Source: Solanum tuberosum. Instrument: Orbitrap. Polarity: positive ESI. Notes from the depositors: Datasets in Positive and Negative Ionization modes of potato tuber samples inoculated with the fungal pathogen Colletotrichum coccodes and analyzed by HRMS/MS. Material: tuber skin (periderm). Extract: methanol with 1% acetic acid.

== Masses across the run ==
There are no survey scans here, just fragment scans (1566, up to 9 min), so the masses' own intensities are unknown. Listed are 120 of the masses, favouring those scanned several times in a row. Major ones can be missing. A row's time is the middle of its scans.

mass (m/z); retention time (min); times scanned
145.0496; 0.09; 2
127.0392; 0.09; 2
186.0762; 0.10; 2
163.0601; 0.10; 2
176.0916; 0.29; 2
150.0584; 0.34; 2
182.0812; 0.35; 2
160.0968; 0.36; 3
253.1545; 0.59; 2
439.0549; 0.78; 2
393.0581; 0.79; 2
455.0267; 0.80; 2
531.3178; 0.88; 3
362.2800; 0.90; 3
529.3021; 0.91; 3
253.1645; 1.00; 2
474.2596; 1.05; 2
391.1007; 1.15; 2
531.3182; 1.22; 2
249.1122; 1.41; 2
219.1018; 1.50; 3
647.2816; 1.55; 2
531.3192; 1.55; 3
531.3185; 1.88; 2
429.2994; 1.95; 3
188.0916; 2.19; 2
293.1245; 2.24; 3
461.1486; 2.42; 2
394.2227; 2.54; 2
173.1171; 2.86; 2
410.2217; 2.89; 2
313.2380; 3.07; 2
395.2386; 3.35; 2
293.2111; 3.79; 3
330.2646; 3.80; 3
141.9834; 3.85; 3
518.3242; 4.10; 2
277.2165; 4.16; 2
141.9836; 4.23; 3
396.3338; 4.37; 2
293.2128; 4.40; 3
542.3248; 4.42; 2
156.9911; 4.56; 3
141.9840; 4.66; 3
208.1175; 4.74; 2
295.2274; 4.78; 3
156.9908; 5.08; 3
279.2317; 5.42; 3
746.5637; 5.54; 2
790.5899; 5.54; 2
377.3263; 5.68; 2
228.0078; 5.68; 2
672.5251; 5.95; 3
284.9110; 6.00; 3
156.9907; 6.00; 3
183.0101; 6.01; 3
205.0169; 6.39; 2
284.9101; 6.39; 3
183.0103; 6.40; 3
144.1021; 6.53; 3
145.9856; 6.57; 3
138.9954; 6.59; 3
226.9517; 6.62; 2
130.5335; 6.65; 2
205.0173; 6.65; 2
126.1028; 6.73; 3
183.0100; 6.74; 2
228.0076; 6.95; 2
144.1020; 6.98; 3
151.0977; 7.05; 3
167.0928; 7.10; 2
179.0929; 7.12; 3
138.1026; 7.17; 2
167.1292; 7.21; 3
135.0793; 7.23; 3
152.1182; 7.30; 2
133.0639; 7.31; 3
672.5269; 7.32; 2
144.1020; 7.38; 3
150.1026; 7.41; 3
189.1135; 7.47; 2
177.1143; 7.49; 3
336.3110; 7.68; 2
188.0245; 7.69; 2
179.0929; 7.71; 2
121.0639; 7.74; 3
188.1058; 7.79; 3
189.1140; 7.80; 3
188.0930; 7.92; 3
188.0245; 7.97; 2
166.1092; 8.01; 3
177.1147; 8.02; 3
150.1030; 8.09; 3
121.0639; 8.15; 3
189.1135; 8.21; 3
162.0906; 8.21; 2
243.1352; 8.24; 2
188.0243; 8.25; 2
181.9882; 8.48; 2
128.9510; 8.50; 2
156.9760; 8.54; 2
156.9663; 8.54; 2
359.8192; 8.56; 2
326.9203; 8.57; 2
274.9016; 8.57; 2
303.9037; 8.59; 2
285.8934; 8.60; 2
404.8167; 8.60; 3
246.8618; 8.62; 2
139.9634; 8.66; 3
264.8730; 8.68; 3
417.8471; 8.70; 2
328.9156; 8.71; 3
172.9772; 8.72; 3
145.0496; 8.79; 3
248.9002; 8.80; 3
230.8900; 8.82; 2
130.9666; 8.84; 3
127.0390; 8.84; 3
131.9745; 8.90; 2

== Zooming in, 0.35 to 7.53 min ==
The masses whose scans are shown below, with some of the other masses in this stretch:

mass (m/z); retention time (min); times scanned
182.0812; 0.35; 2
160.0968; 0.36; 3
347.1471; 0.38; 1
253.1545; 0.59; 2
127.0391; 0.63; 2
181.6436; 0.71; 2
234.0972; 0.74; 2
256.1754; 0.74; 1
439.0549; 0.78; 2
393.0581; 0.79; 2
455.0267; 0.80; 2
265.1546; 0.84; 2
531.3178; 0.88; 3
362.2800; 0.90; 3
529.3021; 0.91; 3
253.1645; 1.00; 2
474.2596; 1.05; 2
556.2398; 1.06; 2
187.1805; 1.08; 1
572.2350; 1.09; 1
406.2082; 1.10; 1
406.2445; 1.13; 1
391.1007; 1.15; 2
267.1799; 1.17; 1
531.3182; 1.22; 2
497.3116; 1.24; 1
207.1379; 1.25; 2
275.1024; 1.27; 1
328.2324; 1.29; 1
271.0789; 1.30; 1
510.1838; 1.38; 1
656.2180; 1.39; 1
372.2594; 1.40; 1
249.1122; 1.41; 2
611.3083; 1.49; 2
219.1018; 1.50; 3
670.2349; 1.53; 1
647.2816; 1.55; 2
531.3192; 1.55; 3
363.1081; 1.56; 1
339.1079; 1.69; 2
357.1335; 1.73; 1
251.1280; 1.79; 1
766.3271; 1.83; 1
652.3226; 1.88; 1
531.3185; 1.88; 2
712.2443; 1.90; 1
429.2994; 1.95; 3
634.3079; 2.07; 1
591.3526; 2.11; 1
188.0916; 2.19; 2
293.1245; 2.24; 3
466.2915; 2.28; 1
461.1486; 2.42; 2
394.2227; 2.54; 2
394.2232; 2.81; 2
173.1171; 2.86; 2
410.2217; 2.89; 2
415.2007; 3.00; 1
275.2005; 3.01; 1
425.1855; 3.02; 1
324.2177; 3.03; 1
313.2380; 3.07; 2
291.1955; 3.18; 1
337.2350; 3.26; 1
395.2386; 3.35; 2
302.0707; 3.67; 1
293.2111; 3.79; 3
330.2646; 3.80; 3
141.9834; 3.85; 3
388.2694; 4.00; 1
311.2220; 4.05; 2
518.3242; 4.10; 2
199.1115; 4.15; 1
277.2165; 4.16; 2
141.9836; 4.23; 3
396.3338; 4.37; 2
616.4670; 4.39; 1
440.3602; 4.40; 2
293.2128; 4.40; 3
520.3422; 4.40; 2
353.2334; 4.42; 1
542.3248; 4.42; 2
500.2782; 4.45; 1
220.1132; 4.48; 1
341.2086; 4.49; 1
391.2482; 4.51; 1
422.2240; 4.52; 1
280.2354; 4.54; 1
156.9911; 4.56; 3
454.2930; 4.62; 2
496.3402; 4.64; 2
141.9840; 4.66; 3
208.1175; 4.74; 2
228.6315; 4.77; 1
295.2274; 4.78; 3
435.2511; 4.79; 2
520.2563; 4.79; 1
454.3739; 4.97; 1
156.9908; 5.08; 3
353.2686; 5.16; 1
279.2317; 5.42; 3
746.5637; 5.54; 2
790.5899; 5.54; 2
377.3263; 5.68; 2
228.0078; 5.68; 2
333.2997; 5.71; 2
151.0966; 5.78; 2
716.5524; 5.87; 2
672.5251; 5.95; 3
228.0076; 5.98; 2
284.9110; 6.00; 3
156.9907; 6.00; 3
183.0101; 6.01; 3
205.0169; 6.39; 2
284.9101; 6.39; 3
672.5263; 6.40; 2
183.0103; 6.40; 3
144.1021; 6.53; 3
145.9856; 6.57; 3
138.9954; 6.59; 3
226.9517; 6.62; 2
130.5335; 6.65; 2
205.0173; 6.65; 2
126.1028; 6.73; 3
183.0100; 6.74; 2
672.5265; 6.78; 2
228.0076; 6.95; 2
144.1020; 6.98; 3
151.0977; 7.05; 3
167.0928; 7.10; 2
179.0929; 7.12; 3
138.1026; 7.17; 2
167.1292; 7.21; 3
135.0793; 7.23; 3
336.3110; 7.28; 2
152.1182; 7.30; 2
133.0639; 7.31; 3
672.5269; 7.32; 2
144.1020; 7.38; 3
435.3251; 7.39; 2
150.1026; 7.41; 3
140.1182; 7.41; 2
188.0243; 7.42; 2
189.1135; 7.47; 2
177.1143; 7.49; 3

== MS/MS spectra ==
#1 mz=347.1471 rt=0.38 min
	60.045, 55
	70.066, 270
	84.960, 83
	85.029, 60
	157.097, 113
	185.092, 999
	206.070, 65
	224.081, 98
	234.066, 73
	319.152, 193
Precursor loses CO to 319.152. Fragments with one fitting formula: 85.029 C4H5O2+, 70.066 C4H8N+, 60.045 C2H6NO+. Possible markers: 70.066 (proline immonium).

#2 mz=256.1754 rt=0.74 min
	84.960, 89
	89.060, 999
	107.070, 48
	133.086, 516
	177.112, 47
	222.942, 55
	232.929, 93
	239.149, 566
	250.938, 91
[M+NH4]+ of C10H22O6, probably pentaethylene glycol, OCCOCCOCCOCCOCCO. Estimated probability 0.90. Class: Organooxygen compounds.
Structure candidates for C10H22O6 [M+NH4]+, most likely first:
- pentaethylene glycol, OCCOCCOCCOCCOCCO (0.90)
- other (0.10)
Peaks:
- 239.149 = C10H23O6+ (loss of NH3)
- 177.112 = C8H17O4+
- 133.086 = C6H13O3+
- 107.070 = C4H11O3+
- 89.060 = C4H9O2+

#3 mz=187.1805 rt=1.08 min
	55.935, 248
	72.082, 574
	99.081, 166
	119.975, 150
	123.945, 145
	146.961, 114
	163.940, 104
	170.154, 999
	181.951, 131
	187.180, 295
Likely formula C10H22N2O ([M+H]+, ion C10H23N2O+). Estimated probability 0.97.
Peaks:
- 187.180 = C10H23N2O+ precursor
- 170.154 = C10H20NO+ (loss of NH3)
- 99.081 = C6H11O+ (loss of C4H12N2)
- 72.082 = C4H10N+

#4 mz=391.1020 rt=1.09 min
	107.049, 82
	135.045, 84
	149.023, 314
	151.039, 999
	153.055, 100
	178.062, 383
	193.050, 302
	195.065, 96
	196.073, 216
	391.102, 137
Best ion formula, uncertain: C19H19O9+. Estimated probability 0.65.
Peaks:
- 391.102 = C19H19O9+ precursor
- 196.073 = C10H12O4+•
- 195.065 = C10H11O4+
- 193.050 = C10H9O4+
- 178.062 = C10H10O3+•
- 153.055 = C8H9O3+
- 151.039 = C8H7O3+
- 149.023 = C8H5O3+
- 135.045 = C8H7O2+
- 107.049 = C7H7O+

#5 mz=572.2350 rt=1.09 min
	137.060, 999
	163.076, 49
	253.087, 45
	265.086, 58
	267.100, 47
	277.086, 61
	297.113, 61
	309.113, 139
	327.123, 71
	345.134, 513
Likely formula C26H34O13 ([M+NH4]+, ion C26H38NO13+). Estimated probability 0.97.
Structure candidates for C26H34O13 [M+NH4]+, most likely first:
- COc1cc(C2OCC(O)(Cc3ccc(OC4OC(CO)C(O)C(O)C4O)c(OC)c3)C2(O)CO)ccc1O (0.06)
- COc1cc(CC2(O)COC(c3ccc(OC4OC(CO)C(O)C(O)C4O)c(OC)c3)C2(O)CO)ccc1O (0.04)
- other (0.90)
Peaks:
- 345.134 = C19H21O6+
- 309.113 = C19H17O4+
- 297.113 = C18H17O4+
- 277.086 = C18H13O3+
- 265.086 = C17H13O3+
- 253.087 = C16H13O3+
- 163.076 = C10H11O2+
- 137.060 = C8H9O2+

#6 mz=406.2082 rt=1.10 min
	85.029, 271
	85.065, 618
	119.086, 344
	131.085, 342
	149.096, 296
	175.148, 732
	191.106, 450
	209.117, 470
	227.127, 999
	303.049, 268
Likely formula C18H28O9 ([M+NH4]+, ion C18H32NO9+). Estimated probability 0.96.
Peaks:
- 227.127 = C12H19O4+
- 209.117 = C12H17O3+
- 191.106 = C12H15O2+
- 175.148 = C13H19+
- 149.096 = C10H13O+
- 131.085 = C10H11+
- 119.086 = C9H11+
- 85.065 = C5H9O+
- 85.029 = C4H5O2+

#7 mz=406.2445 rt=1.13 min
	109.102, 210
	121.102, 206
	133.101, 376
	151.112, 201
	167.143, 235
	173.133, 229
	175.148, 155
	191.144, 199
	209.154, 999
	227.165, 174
Likely formula C19H32O8 ([M+NH4]+, ion C19H36NO8+). Estimated probability 0.97.
Peaks:
- 227.165 = C13H23O3+
- 209.154 = C13H21O2+
- 191.144 = C13H19O+
- 175.148 = C13H19+
- 173.133 = C13H17+
- 167.143 = C11H19O+
- 151.112 = C10H15O+
- 133.101 = C10H13+
- 121.102 = C9H13+
- 109.102 = C8H13+

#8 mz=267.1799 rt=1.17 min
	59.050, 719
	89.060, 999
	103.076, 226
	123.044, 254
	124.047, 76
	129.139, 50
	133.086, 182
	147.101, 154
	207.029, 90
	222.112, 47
Likely formula C12H26O6 ([M+H]+, ion C12H27O6+). Estimated probability 0.97.
Structure candidates for C12H26O6 [M+H]+, most likely first:
- CC(O)COCCOCCOCCOCC(C)O (0.08)
- CC(CO)OCCOCCOCCOC(C)CO (0.05)
- OCCCOCCOCCOCCOCCCO (0.05)
- CC(CO)OCC(C)OCCOCCOCCO (in silico) (0.04)
- CC(O)COC(C)COCCOCCOCCO (in silico) (0.03)
- other (0.75)
Peaks:
- 147.101 = C7H15O3+
- 133.086 = C6H13O3+
- 123.044 = C7H7O2+
- 103.076 = C5H11O2+
- 89.060 = C4H9O2+
- 59.050 = C3H7O+

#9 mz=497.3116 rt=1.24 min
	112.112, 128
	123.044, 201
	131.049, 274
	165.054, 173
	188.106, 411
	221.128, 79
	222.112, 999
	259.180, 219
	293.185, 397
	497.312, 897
Likely formula C28H40N4O4 ([M+H]+, ion C28H41N4O4+). Estimated probability 0.99.
Structure candidates for C28H40N4O4 [M+H]+, most likely first:
- O=C(C=Cc1ccccc1)NCCCNCCCCNCCCNC(=O)CCc1ccc(O)c(O)c1 (in silico) (0.14)
- other (0.86)
Peaks:
- 497.312 = C28H41N4O4+ precursor
- 259.180 = C16H23N2O+
- 222.112 = C12H16NO3+
- 221.128 = C12H17N2O2+
- 188.106 = C10H12N4+•
- 165.054 = C9H9O3+
- 131.049 = C9H7O+
- 123.044 = C7H7O2+
- 112.112 = C7H14N+

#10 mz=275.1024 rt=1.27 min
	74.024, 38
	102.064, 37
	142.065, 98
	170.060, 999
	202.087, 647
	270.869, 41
Likely formula C14H14N2O4 ([M+H]+, ion C14H15N2O4+). Estimated probability 0.98. Class: Harmala alkaloids.
Structure candidates for C14H14N2O4 [M+H]+, most likely first:
- COC(=O)C1NC(C(=O)O)Cc2c1[nH]c1ccccc21 (in silico) (0.19)
- other (0.81)
Peaks:
- 202.087 = C12H12NO2+ (loss of C2H3NO2)
- 170.060 = C11H8NO+
- 142.065 = C10H8N+

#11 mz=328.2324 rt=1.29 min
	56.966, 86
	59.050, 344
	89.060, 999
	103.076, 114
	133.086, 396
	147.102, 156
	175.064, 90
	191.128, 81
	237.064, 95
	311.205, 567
Likely formula C14H30O7 ([M+NH4]+, ion C14H34NO7+). Estimated probability 0.95. Class: Organooxygen compounds.
Structure candidates for C14H30O7 [M+NH4]+, most likely first:
- OCCCOCCOCCOCCOCCOCCCO (0.10)
- OCCCOCCCOCCOCCOCCOCCO (in silico) (0.05)
- CC(O)COC(C)COCCOCCOCCOCCO (in silico) (0.04)
- other (0.81)
Peaks:
- 147.102 = C7H15O3+
- 133.086 = C6H13O3+
- 103.076 = C5H11O2+
- 89.060 = C4H9O2+
- 59.050 = C3H7O+

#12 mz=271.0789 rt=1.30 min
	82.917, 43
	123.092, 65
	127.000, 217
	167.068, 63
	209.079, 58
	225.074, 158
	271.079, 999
Likely formula C10H16O7 ([M+Na]+, ion C10H16NaO7+). Estimated probability 0.96.
Peaks:
- 271.079 = C10H16NaO7+ precursor
- 225.074 = C9H14NaO5+ (loss of CH2O2)
- 209.079 = C9H14NaO4+ (loss of CH2O3)
- 167.068 = C7H12NaO3+
- 127.000 = C3H4NaO4+

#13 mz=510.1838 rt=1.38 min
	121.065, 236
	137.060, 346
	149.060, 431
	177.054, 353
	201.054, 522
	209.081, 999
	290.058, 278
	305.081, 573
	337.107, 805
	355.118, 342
Fragments with one fitting formula: 121.065 C8H9O+.

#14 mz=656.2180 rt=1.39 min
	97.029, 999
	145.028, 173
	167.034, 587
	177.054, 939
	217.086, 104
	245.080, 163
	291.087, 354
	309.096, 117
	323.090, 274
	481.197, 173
Likely formula C29H34O16 ([M+NH4]+, ion C29H38NO16+). Estimated probability 0.99.
Structure candidates for C29H34O16 [M+NH4]+, most likely first:
- COc1cc(C=CC(=O)OCC2(O)COC(OC3C(Oc4ccc(C(=O)O)cc4OC)OC(CO)C(O)C3O)C2O)ccc1O (in silico) (0.09)
- COc1cc(C=CC(=O)OCC2(O)COC(OCC3OC(Oc4ccc(C(=O)O)cc4OC)C(O)C(O)C3O)C2O)ccc1O (in silico) (0.08)
- other (0.83)
Peaks:
- 481.197 = C23H31NO10+•
- 291.087 = C15H15O6+
- 217.086 = C13H13O3+
- 177.054 = C10H9O3+
- 167.034 = C8H7O4+
- 145.028 = C9H5O2+
- 97.029 = C5H5O2+

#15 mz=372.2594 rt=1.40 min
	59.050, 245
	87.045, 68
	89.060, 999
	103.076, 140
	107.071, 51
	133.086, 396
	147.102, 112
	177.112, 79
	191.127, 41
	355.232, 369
Likely formula C16H34O8 ([M+NH4]+, ion C16H38NO8+). Estimated probability 0.99.
Structure candidates for C16H34O8 [M+NH4]+, most likely first:
- COCCOCCOCCOCCOCCOCCOCCOC (0.08)
- CC(O)COC(C)COCCOCCOCCOCCOCCO (in silico) (0.06)
- OCCCOCCOCCOCCOCCOCCOCCCO (0.04)
- other (0.82)
Peaks:
- 355.232 = C16H35O8+ (loss of NH3)
- 191.127 = C9H19O4+
- 177.112 = C8H17O4+
- 147.102 = C7H15O3+
- 133.086 = C6H13O3+
- 107.071 = C4H11O3+
- 103.076 = C5H11O2+
- 89.060 = C4H9O2+
- 87.045 = C4H7O2+
- 59.050 = C3H7O+

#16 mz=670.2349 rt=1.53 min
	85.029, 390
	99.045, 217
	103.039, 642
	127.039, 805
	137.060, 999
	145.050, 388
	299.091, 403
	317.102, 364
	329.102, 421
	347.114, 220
Likely formula C30H36O16 ([M+NH4]+, ion C30H40NO16+). Estimated probability 0.99.
Structure candidates for C30H36O16 [M+NH4]+, most likely first:
- COc1cc(C2Oc3c(OC)cc(C(=O)O)cc3C2CO)ccc1OC1OC(COC(=O)CC(C)(O)CC(=O)O)C(O)C(O)C1O (in silico) (0.11)
- other (0.89)
Peaks:
- 347.114 = C18H19O7+
- 329.102 = C18H17O6+
- 317.102 = C17H17O6+
- 299.091 = C17H15O5+
- 145.050 = C6H9O4+
- 137.060 = C8H9O2+
- 127.039 = C6H7O3+
- 103.039 = C4H7O3+
- 99.045 = C5H7O2+
- 85.029 = C4H5O2+

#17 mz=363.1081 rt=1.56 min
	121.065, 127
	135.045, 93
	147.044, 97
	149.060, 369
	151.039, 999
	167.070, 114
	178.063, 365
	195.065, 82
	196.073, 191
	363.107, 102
Likely formula C18H18O8 ([M+H]+, ion C18H19O8+). Estimated probability 0.87.
Structure candidates for C18H18O8 [M+H]+, most likely first:
- COc1cc(C(=O)C(CO)Oc2ccc(C(=O)O)cc2OC)ccc1O (in silico) (0.18)
- other (0.82)
Peaks:
- 363.107 = C18H19O8+ precursor
- 196.073 = C10H12O4+•
- 195.065 = C10H11O4+
- 178.063 = C10H10O3+•
- 167.070 = C9H11O3+
- 151.039 = C8H7O3+
- 149.060 = C9H9O2+
- 147.044 = C9H7O2+
- 135.045 = C8H7O2+
- 121.065 = C8H9O+

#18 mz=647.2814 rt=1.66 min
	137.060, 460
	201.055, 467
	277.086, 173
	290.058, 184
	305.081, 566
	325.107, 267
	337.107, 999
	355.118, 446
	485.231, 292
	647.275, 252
Best ion formula, uncertain: C32H43N2O12+. Estimated probability 0.59.
Peaks:
- 647.275 = C32H43N2O12+ precursor
- 485.231 = C26H33N2O7+
- 355.118 = C20H19O6+
- 337.107 = C20H17O5+
- 325.107 = C19H17O5+
- 305.081 = C19H13O4+
- 290.058 = C18H10O4+•
- 277.086 = C18H13O3+
- 201.055 = C12H9O3+
- 137.060 = C8H9O2+

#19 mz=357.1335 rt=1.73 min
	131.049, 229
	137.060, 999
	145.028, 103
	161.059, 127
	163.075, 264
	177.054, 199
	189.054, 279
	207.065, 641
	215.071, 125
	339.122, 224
Composition C20H21O6+; not identified further. Estimated probability 1.00.
Peaks:
- 339.122 = C20H19O5+ (loss of H2O)
- 215.071 = C13H11O3+
- 207.065 = C11H11O4+
- 189.054 = C11H9O3+
- 177.054 = C10H9O3+
- 163.075 = C10H11O2+
- 161.059 = C10H9O2+
- 145.028 = C9H5O2+
- 137.060 = C8H9O2+
- 131.049 = C9H7O+

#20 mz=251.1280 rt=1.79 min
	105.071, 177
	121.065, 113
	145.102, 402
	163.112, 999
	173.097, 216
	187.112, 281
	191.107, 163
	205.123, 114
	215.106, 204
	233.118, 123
Likely formula C14H18O4 ([M+H]+, ion C14H19O4+). Estimated probability 0.70.
Peaks:
- 233.118 = C14H17O3+ (loss of H2O)
- 215.106 = C14H15O2+ (loss of 2 H2O)
- 205.123 = C13H17O2+ (loss of CH2O2)
- 191.107 = C12H15O2+ (loss of C2H4O2)
- 187.112 = C13H15O+ (loss of CH2O2 + H2O)
- 173.097 = C12H13O+ (loss of C2H6O3)
- 163.112 = C11H15O+ (loss of C3H4O3)
- 145.102 = C11H13+
- 121.065 = C8H9O+
- 105.071 = C8H9+

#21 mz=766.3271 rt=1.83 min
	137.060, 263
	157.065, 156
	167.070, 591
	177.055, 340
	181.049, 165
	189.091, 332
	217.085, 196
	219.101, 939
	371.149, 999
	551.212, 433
Likely formula C37H48O16 ([M+NH4]+, ion C37H52NO16+). Estimated probability 0.98.
Peaks:
- 551.212 = C27H35O12+
- 371.149 = C21H23O6+
- 219.101 = C13H15O3+
- 189.091 = C12H13O2+
- 181.049 = C9H9O4+
- 177.055 = C10H9O3+
- 167.070 = C9H11O3+
- 157.065 = C11H9O+
- 137.060 = C8H9O2+

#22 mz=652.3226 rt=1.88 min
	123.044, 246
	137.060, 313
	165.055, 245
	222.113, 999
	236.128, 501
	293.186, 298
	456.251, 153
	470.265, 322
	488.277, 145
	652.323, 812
Likely formula C35H45N3O9 ([M+H]+, ion C35H46N3O9+). Estimated probability 0.93.
Structure candidates for C35H45N3O9 [M+H]+, most likely first:
- COc1cc(CCC(=O)NCCCCN(CCCNC(=O)CCc2ccc(O)c(O)c2)C(=O)CCc2ccc(O)c(O)c2)ccc1O (in silico) (0.05)
- O=C(CCc1ccc(O)c(O)c1)NCCCCN(CCCNC(=O)CCc1ccc(O)c(O)c1)C(=O)CCCc1ccc(O)c(O)c1 (in silico) (0.04)
- COc1cc(CCC(=O)N(CCCCNC(=O)CCc2ccc(O)c(O)c2)CCCNC(=O)CCc2ccc(O)c(O)c2)ccc1O (in silico) (0.03)
- COc1cc(CCC(=O)NCCCN(CCCCNC(=O)CCc2ccc(O)c(O)c2)C(=O)CCc2ccc(O)c(O)c2)ccc1O (in silico) (0.03)
- other (0.85)
Peaks:
- 652.323 = C35H46N3O9+ precursor
- 488.277 = C26H38N3O6+
- 470.265 = C26H36N3O5+
- 456.251 = C25H34N3O5+
- 293.186 = C16H25N2O3+
- 236.128 = C13H18NO3+
- 222.113 = C12H16NO3+
- 165.055 = C9H9O3+
- 137.060 = C8H9O2+
- 123.044 = C7H7O2+

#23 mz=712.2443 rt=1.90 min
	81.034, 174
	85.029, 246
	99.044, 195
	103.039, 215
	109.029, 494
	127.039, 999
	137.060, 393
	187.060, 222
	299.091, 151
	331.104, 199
Likely formula C32H38O17 ([M+NH4]+, ion C32H42NO17+). Estimated probability 0.98.
Peaks:
- 331.104 = C14H19O9+
- 299.091 = C17H15O5+
- 187.060 = C8H11O5+
- 137.060 = C8H9O2+
- 127.039 = C6H7O3+
- 109.029 = C6H5O2+
- 103.039 = C4H7O3+
- 99.044 = C5H7O2+
- 85.029 = C4H5O2+
- 81.034 = C5H5O+

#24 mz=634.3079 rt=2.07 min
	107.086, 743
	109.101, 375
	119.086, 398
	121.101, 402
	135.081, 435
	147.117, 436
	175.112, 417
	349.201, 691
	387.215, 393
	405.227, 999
Likely formula C29H44O14 ([M+NH4]+, ion C29H48NO14+). Estimated probability 0.95.
Peaks:
- 405.227 = C23H33O6+
- 349.201 = C20H29O5+
- 175.112 = C12H15O+
- 147.117 = C11H15+
- 135.081 = C9H11O+
- 121.101 = C9H13+
- 119.086 = C9H11+
- 109.101 = C8H13+
- 107.086 = C8H11+

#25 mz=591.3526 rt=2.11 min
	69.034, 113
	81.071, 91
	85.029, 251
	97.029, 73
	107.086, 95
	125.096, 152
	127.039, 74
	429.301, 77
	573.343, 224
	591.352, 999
Composition C33H51O9+; not identified further. Estimated probability 1.00. Class: Steroids and steroid derivatives.
Peaks:
- 591.352 = C33H51O9+ precursor
- 573.343 = C33H49O8+ (loss of H2O)
- 429.301 = C27H41O4+
- 127.039 = C6H7O3+
- 125.096 = C8H13O+
- 107.086 = C8H11+
- 97.029 = C5H5O2+
- 85.029 = C4H5O2+
- 81.071 = C6H9+
- 69.034 = C4H5O+

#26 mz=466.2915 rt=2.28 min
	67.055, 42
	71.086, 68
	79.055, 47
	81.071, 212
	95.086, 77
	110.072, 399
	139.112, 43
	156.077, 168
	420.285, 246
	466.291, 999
Best ion formula, uncertain: C24H40N3O6+. Estimated probability 0.64.
Peaks:
- 466.291 = C24H40N3O6+ precursor
- 420.285 = C23H38N3O4+ (loss of CH2O2)
- 156.077 = C6H10N3O2+
- 139.112 = C9H15O+
- 110.072 = C5H8N3+
- 95.086 = C7H11+
- 81.071 = C6H9+
- 79.055 = C6H7+
- 71.086 = C5H11+
- 67.055 = C5H7+

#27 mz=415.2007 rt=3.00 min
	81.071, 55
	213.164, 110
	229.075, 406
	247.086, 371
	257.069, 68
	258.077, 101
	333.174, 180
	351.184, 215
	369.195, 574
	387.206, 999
Precursor loses CO to 387.206, CH2O2 to 369.195. Fragments with one fitting formula: 81.071 C6H9+. Candidate ion formulas, none certain: C18H31N4O5S+, score 0.21.

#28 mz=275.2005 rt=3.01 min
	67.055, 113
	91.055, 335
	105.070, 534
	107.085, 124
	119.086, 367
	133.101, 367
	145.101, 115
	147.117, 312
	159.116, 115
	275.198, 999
Composition C18H27O2+; not identified further. Estimated probability 1.00.
Peaks:
- 159.116 = C12H15+
- 147.117 = C11H15+
- 145.101 = C11H13+
- 133.101 = C10H13+
- 119.086 = C9H11+
- 107.085 = C8H11+
- 105.070 = C8H9+
- 91.055 = C7H7+
- 67.055 = C5H7+

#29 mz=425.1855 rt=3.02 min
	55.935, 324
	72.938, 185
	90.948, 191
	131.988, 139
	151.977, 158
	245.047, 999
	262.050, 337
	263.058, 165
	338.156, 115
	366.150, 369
Reads as iron adduct ion (FeC17H38N2O4Cl+). Estimated probability 0.69.

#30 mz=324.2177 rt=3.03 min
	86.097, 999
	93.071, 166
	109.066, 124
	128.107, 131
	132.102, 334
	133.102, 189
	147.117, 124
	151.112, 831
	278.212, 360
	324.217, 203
Neutral formula C18H29NO4 ([M+H]+); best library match JA-L-Ile, SMILES CCC=CCC1C(=O)CCC1CC(=O)NC(C(=O)O)C(C)CC. A positional isomer or stereoisomer could give the same spectrum.
Peaks:
- 324.217 = C18H30NO4+ precursor
- 278.212 = C17H28NO2+ (loss of CH2O2)
- 151.112 = C10H15O+
- 147.117 = C11H15+
- 133.102 = C10H13+
- 132.102 = C6H14NO2+
- 128.107 = C7H14NO+
- 109.066 = C7H9O+
- 93.071 = C7H9+
- 86.097 = C5H12N+

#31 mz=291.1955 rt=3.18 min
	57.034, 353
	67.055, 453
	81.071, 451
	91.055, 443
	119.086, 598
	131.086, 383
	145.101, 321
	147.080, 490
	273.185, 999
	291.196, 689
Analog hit: Prostaglandin A1 | CCCCCC(O)C=CC1C=CC(=O)C1CCCCCCC(=O)O | [M+H-H2O]+ | delta -28.0313 | -C2H4. Ion formula C18H27O3+. The link is tentative.
Peaks:
- 291.196 = C18H27O3+ precursor
- 273.185 = C18H25O2+ (loss of H2O)
- 147.080 = C10H11O+
- 145.101 = C11H13+
- 131.086 = C10H11+
- 119.086 = C9H11+
- 91.055 = C7H7+
- 81.071 = C6H9+
- 67.055 = C5H7+

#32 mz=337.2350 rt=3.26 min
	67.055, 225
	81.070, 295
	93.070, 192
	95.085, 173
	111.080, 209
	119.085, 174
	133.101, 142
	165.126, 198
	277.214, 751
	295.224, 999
Best ion formula, uncertain: C18H34NaO4+. This spectrum alone may not be enough to confirm it. Estimated probability 0.57.
Peaks:
- 295.224 = C16H32NaO3+ (loss of C2H2O)
- 277.214 = C16H30NaO2+ (loss of C2H4O2)
- 165.126 = C9H18NaO+
- 133.101 = C10H13+
- 119.085 = C9H11+
- 111.080 = C7H11O+
- 95.085 = C7H11+
- 93.070 = C7H9+
- 81.070 = C6H9+
- 67.055 = C5H7+

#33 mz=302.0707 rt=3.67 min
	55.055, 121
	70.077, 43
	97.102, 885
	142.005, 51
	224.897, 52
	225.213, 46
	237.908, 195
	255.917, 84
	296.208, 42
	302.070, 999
Composition C14H18Cl2NO2+; not identified further. Estimated probability 0.99.
Peaks:
- 302.070 = C14H18Cl2NO2+ precursor
- 142.005 = C6H5ClNO+
- 97.102 = C7H13+
- 55.055 = C4H7+

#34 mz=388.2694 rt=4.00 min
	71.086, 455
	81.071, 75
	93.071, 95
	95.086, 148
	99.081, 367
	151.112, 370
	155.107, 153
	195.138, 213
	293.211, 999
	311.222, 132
Best ion formula, uncertain: C20H38NO6+. Estimated probability 0.80.
Peaks:
- 311.222 = C18H31O4+ (loss of C2H7NO2)
- 293.211 = C18H29O3+
- 195.138 = C12H19O2+
- 155.107 = C9H15O2+
- 151.112 = C10H15O+
- 99.081 = C6H11O+
- 95.086 = C7H11+
- 93.071 = C7H9+
- 81.071 = C6H9+
- 71.086 = C5H11+

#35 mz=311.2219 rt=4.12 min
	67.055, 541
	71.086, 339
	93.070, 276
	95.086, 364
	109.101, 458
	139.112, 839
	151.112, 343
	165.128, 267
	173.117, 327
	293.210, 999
Level 3: related to FA 18:3;O, with +O (+15.9949 Da). Ion C18H31O4+, neutral C18H30O4. The link is tentative.
Peaks:
- 293.210 = C18H29O3+ (loss of H2O)
- 165.128 = C11H17O+
- 151.112 = C10H15O+
- 139.112 = C9H15O+
- 109.101 = C8H13+
- 95.086 = C7H11+
- 93.070 = C7H9+
- 71.086 = C5H11+
- 67.055 = C5H7+

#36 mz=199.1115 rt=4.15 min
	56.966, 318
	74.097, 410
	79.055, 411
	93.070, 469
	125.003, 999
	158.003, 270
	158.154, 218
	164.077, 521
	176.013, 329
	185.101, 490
Fragments with one fitting formula: 93.070 C7H9+, 79.055 C6H7+, 74.097 C4H12N+.

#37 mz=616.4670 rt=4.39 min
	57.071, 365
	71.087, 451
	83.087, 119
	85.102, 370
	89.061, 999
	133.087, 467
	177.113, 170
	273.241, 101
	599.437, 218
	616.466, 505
Fragments with one fitting formula: 133.087 C6H13O3+. Possible markers: 133.087 (polyethylene glycol unit).

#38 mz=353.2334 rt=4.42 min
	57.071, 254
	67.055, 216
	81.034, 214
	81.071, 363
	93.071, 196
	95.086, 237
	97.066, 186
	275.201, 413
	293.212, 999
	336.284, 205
Best ion formula, uncertain: C20H33O5+. Estimated probability 0.84.
Peaks:
- 293.212 = C18H29O3+ (loss of C2H4O2)
- 275.201 = C18H27O2+ (loss of C2H6O3)
- 97.066 = C6H9O+
- 95.086 = C7H11+
- 93.071 = C7H9+
- 81.071 = C6H9+
- 81.034 = C5H5O+
- 67.055 = C5H7+
- 57.071 = C4H9+

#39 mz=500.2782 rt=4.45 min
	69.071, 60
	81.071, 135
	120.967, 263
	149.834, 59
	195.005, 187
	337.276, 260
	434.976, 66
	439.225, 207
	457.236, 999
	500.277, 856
Best ion formula, uncertain: C30H39NNaO4+. This ion alone may not settle the call. Estimated probability 0.74.
Peaks:
- 500.277 = C30H39NNaO4+ precursor
- 457.236 = C28H34NaO4+ (loss of C2H5N)
- 439.225 = C28H32NaO3+ (loss of C2H7NO)
- 81.071 = C6H9+

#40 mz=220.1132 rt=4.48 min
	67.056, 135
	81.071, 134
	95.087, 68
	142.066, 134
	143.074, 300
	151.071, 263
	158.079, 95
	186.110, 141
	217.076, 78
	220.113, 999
Precursor loses C6H6 to 142.066. Fragments with one fitting formula: 142.066 C10H8N+.

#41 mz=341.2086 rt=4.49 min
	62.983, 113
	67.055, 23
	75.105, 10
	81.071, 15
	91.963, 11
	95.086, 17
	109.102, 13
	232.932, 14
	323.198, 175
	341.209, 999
Best ion formula, uncertain: C20H30NaO3+. This spectrum alone may not be enough to confirm it. Estimated probability 0.54.
Peaks:
- 341.209 = C20H30NaO3+ precursor
- 323.198 = C20H28NaO2+ (loss of H2O)
- 109.102 = C8H13+
- 95.086 = C7H11+
- 81.071 = C6H9+

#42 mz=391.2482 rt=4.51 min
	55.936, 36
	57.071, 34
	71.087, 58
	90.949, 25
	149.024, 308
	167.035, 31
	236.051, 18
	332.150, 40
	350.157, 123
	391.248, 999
Best ion formula, uncertain: C23H35O5+. Estimated probability 0.76.
Peaks:
- 391.248 = C23H35O5+ precursor
- 167.035 = C8H7O4+
- 149.024 = C8H5O3+

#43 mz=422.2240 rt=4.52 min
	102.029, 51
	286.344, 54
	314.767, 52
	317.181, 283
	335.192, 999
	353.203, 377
No annotation.

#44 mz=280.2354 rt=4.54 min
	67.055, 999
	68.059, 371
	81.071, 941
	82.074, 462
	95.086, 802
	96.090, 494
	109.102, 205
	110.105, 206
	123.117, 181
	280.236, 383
Composition C18H31O2+; not identified further. What was isolated is the M+1 isotope of that ion. Estimated probability 0.98.

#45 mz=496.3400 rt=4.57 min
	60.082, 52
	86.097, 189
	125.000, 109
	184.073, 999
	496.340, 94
Composition C24H51NO7P+; not identified further. Estimated probability 1.00.
Peaks:
- 496.340 = C24H51NO7P+ precursor
- 184.073 = C5H15NO4P+
- 125.000 = C2H6O4P+
- 86.097 = C5H12N+
- 60.082 = C3H10N+

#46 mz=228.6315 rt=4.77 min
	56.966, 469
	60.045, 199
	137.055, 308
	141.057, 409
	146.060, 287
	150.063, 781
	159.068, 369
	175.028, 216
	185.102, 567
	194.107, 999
No annotation.

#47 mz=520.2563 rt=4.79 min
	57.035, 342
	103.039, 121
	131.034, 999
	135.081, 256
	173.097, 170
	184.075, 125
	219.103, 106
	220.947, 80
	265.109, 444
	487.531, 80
Composition C27H38NO9+; not identified further. Estimated probability 0.95. Class: Benzene and substituted derivatives.
Peaks:
- 265.109 = C17H15NO2+•
- 219.103 = C13H15O3+
- 173.097 = C12H13O+
- 135.081 = C9H11O+
- 131.034 = C5H7O4+
- 103.039 = C4H7O3+

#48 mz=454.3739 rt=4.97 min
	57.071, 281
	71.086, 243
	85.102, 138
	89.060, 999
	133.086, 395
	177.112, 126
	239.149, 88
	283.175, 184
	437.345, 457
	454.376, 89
[M+NH4]+ of C23H48O7; a weak lead is CCCCCCCCCCCOCCOCCOCCOCCOCCOCCO or something close to it. Estimated probability 0.66. Class: Organooxygen compounds.
Peaks:
- 454.376 = C23H52NO7+ precursor
- 283.175 = C12H27O7+
- 239.149 = C10H23O6+
- 177.112 = C8H17O4+
- 133.086 = C6H13O3+
- 89.060 = C4H9O2+
- 85.102 = C6H13+
- 71.086 = C5H11+
- 57.071 = C4H9+

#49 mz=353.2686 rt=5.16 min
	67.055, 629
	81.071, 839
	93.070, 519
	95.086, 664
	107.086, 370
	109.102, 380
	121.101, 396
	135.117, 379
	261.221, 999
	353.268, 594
A weak lead: MG 18:3, C21H36O4, [M+H]+. Estimated probability 0.57.
Peaks:
- 353.268 = C21H37O4+ precursor
- 261.221 = C18H29O+ (loss of C3H8O3)
- 135.117 = C10H15+
- 121.101 = C9H13+
- 109.102 = C8H13+
- 107.086 = C8H11+
- 95.086 = C7H11+
- 93.070 = C7H9+
- 81.071 = C6H9+
- 67.055 = C5H7+

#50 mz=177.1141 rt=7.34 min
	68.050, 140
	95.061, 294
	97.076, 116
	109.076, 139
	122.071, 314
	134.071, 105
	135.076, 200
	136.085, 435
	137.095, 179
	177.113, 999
Composition C9H13N4+; not identified further. Estimated probability 0.92.
Peaks:
- 177.113 = C9H13N4+ precursor
- 137.095 = C7H11N3+•
- 134.071 = C7H8N3+ (loss of C2H5N)
- 122.071 = C6H8N3+ (loss of C3H5N)
- 109.076 = C6H9N2+ (loss of C3H4N2)
- 97.076 = C5H9N2+ (loss of C4H4N2)
- 95.061 = C5H7N2+ (loss of C4H6N2)
- 68.050 = C4H6N+

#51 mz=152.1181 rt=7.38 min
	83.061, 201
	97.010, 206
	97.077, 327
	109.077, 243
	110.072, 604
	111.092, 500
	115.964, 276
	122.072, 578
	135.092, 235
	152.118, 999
Best ion formula, uncertain: C8H14N3+. Estimated probability 0.75.
Peaks:
- 152.118 = C8H14N3+ precursor
- 135.092 = C8H11N2+ (loss of NH3)
- 122.072 = C6H8N3+ (loss of C2H6)
- 111.092 = C6H11N2+ (loss of C2H3N)
- 110.072 = C5H8N3+ (loss of C3H6)
- 109.077 = C6H9N2+ (loss of C2H5N)
- 97.077 = C5H9N2+ (loss of C3H5N)
- 83.061 = C4H7N2+ (loss of C4H7N)

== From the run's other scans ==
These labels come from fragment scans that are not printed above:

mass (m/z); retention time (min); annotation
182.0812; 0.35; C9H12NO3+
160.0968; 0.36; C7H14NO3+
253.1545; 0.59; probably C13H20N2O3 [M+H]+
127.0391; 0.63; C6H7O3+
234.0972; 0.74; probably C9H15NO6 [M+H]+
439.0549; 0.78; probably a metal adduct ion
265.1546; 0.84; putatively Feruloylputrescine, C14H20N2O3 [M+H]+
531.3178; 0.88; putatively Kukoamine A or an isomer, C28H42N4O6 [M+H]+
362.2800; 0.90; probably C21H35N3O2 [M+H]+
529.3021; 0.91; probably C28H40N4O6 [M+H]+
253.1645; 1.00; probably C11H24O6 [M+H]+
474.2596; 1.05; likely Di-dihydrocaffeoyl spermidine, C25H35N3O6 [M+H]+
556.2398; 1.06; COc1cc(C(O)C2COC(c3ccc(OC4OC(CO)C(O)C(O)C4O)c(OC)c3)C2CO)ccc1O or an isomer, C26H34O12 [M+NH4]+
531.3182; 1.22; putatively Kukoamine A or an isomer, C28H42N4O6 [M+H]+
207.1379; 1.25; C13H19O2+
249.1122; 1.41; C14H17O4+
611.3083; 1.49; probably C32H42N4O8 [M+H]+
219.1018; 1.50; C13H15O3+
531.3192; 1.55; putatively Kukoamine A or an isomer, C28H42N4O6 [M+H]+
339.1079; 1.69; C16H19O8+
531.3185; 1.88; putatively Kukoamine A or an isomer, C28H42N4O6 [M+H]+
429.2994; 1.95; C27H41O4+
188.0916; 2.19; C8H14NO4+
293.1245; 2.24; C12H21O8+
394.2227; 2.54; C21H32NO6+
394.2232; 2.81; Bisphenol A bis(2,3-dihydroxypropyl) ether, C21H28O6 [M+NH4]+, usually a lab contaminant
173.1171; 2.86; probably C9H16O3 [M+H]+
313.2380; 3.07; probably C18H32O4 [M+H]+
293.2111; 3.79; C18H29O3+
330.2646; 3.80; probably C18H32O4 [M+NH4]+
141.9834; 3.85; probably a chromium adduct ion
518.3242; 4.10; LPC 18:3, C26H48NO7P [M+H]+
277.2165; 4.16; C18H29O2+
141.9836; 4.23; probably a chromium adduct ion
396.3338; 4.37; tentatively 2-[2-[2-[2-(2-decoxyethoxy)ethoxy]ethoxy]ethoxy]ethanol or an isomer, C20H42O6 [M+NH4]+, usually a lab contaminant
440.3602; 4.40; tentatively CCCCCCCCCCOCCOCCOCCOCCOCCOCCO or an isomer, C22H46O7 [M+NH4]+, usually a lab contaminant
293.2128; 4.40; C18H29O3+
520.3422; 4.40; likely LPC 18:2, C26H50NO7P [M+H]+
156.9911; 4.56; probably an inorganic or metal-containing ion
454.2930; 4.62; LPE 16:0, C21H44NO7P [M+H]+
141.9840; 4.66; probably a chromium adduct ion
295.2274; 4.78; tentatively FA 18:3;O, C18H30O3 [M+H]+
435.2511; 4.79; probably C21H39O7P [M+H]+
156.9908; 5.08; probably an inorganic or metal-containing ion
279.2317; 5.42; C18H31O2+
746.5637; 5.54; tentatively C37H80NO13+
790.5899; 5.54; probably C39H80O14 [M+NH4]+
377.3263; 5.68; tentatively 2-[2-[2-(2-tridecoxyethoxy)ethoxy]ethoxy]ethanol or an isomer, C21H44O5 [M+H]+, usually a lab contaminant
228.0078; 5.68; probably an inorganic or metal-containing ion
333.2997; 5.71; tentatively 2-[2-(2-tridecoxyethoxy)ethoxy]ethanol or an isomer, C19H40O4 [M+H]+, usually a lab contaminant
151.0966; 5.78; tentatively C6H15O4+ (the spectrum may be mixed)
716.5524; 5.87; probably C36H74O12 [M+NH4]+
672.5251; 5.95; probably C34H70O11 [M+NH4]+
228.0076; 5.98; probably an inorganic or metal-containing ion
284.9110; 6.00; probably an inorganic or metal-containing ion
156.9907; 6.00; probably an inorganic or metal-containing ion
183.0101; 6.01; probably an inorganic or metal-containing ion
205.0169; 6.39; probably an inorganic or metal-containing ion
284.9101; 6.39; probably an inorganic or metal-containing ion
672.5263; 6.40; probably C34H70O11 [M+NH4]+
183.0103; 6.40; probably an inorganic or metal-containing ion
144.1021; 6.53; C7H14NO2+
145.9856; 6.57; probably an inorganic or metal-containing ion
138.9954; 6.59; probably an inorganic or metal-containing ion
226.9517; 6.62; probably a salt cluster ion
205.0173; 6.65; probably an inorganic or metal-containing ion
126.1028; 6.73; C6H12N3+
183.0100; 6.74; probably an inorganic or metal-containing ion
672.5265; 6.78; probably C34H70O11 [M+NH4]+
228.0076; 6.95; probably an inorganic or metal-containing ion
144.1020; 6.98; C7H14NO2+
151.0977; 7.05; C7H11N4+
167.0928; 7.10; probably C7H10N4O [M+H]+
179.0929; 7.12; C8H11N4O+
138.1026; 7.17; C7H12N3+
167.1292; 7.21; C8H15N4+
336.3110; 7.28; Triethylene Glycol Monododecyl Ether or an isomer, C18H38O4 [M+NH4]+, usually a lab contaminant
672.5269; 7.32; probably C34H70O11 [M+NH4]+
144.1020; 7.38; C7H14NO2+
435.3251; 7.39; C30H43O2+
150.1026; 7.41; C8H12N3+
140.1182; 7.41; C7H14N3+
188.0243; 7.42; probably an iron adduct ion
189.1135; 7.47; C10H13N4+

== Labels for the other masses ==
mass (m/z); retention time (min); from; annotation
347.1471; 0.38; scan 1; not assigned
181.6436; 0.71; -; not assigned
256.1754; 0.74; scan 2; likely pentaethylene glycol, C10H22O6 [M+NH4]+, usually a lab contaminant
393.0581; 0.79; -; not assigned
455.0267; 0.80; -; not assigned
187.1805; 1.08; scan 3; probably C10H22N2O [M+H]+
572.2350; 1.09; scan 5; probably C26H34O13 [M+NH4]+
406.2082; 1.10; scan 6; probably C18H28O9 [M+NH4]+
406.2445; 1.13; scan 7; probably C19H32O8 [M+NH4]+
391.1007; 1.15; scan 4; tentatively C19H19O9+
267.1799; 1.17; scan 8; probably C12H26O6 [M+H]+
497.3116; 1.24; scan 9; probably C28H40N4O4 [M+H]+
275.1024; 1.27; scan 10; probably C14H14N2O4 [M+H]+
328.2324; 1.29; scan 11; probably C14H30O7 [M+NH4]+
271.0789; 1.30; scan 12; probably C10H16O7 [M+Na]+
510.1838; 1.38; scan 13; not assigned
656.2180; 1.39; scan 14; probably C29H34O16 [M+NH4]+
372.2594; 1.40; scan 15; probably C16H34O8 [M+NH4]+
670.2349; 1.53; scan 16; probably C30H36O16 [M+NH4]+
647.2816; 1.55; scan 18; tentatively C32H43N2O12+
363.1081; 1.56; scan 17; probably C18H18O8 [M+H]+
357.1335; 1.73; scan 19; C20H21O6+
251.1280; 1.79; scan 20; probably C14H18O4 [M+H]+
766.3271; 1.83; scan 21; probably C37H48O16 [M+NH4]+
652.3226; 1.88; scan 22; probably C35H45N3O9 [M+H]+
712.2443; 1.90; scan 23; probably C32H38O17 [M+NH4]+
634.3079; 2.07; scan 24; probably C29H44O14 [M+NH4]+
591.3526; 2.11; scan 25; C33H51O9+
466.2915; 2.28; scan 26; tentatively C24H40N3O6+
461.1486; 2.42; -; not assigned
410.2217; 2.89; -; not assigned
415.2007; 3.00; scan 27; not assigned
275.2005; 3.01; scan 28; C18H27O2+
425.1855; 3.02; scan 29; probably an iron adduct ion
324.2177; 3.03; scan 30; putatively JA-L-Ile or an isomer, C18H29NO4 [M+H]+
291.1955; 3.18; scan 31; C18H27O3+
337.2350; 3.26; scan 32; tentatively C18H34NaO4+
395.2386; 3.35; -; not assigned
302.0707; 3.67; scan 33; C14H18Cl2NO2+
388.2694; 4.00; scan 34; tentatively C20H38NO6+
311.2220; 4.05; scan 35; C18H31O4+
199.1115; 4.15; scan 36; not assigned
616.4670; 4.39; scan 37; not assigned
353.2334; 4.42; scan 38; tentatively C20H33O5+
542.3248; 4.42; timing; probably [M+Na]+ of the molecule that gives 520.3422 (likely LPC 18:2)
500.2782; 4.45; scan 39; tentatively C30H39NNaO4+
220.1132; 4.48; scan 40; not assigned
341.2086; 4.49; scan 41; tentatively C20H30NaO3+
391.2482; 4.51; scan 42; tentatively C23H35O5+
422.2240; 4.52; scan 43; not assigned
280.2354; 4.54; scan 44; perhaps an isotope peak of C18H31O2+
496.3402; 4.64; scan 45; C24H51NO7P+
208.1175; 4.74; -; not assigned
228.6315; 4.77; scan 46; not assigned
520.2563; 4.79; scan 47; C27H38NO9+
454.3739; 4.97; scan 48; tentatively CCCCCCCCCCCOCCOCCOCCOCCOCCOCCO or an isomer, C23H48O7 [M+NH4]+, usually a lab contaminant
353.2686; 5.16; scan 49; tentatively MG 18:3, C21H36O4 [M+H]+
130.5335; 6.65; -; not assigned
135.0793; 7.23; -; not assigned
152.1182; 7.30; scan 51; tentatively C8H14N3+
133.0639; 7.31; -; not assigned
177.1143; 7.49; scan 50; C9H13N4+

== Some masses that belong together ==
- At 4.40 min, 2 masses probably come from one molecule, likely LPC 18:2 (C26H50NO7P): 520.3422 [M+H]+ and 542.3248 [M+Na]+.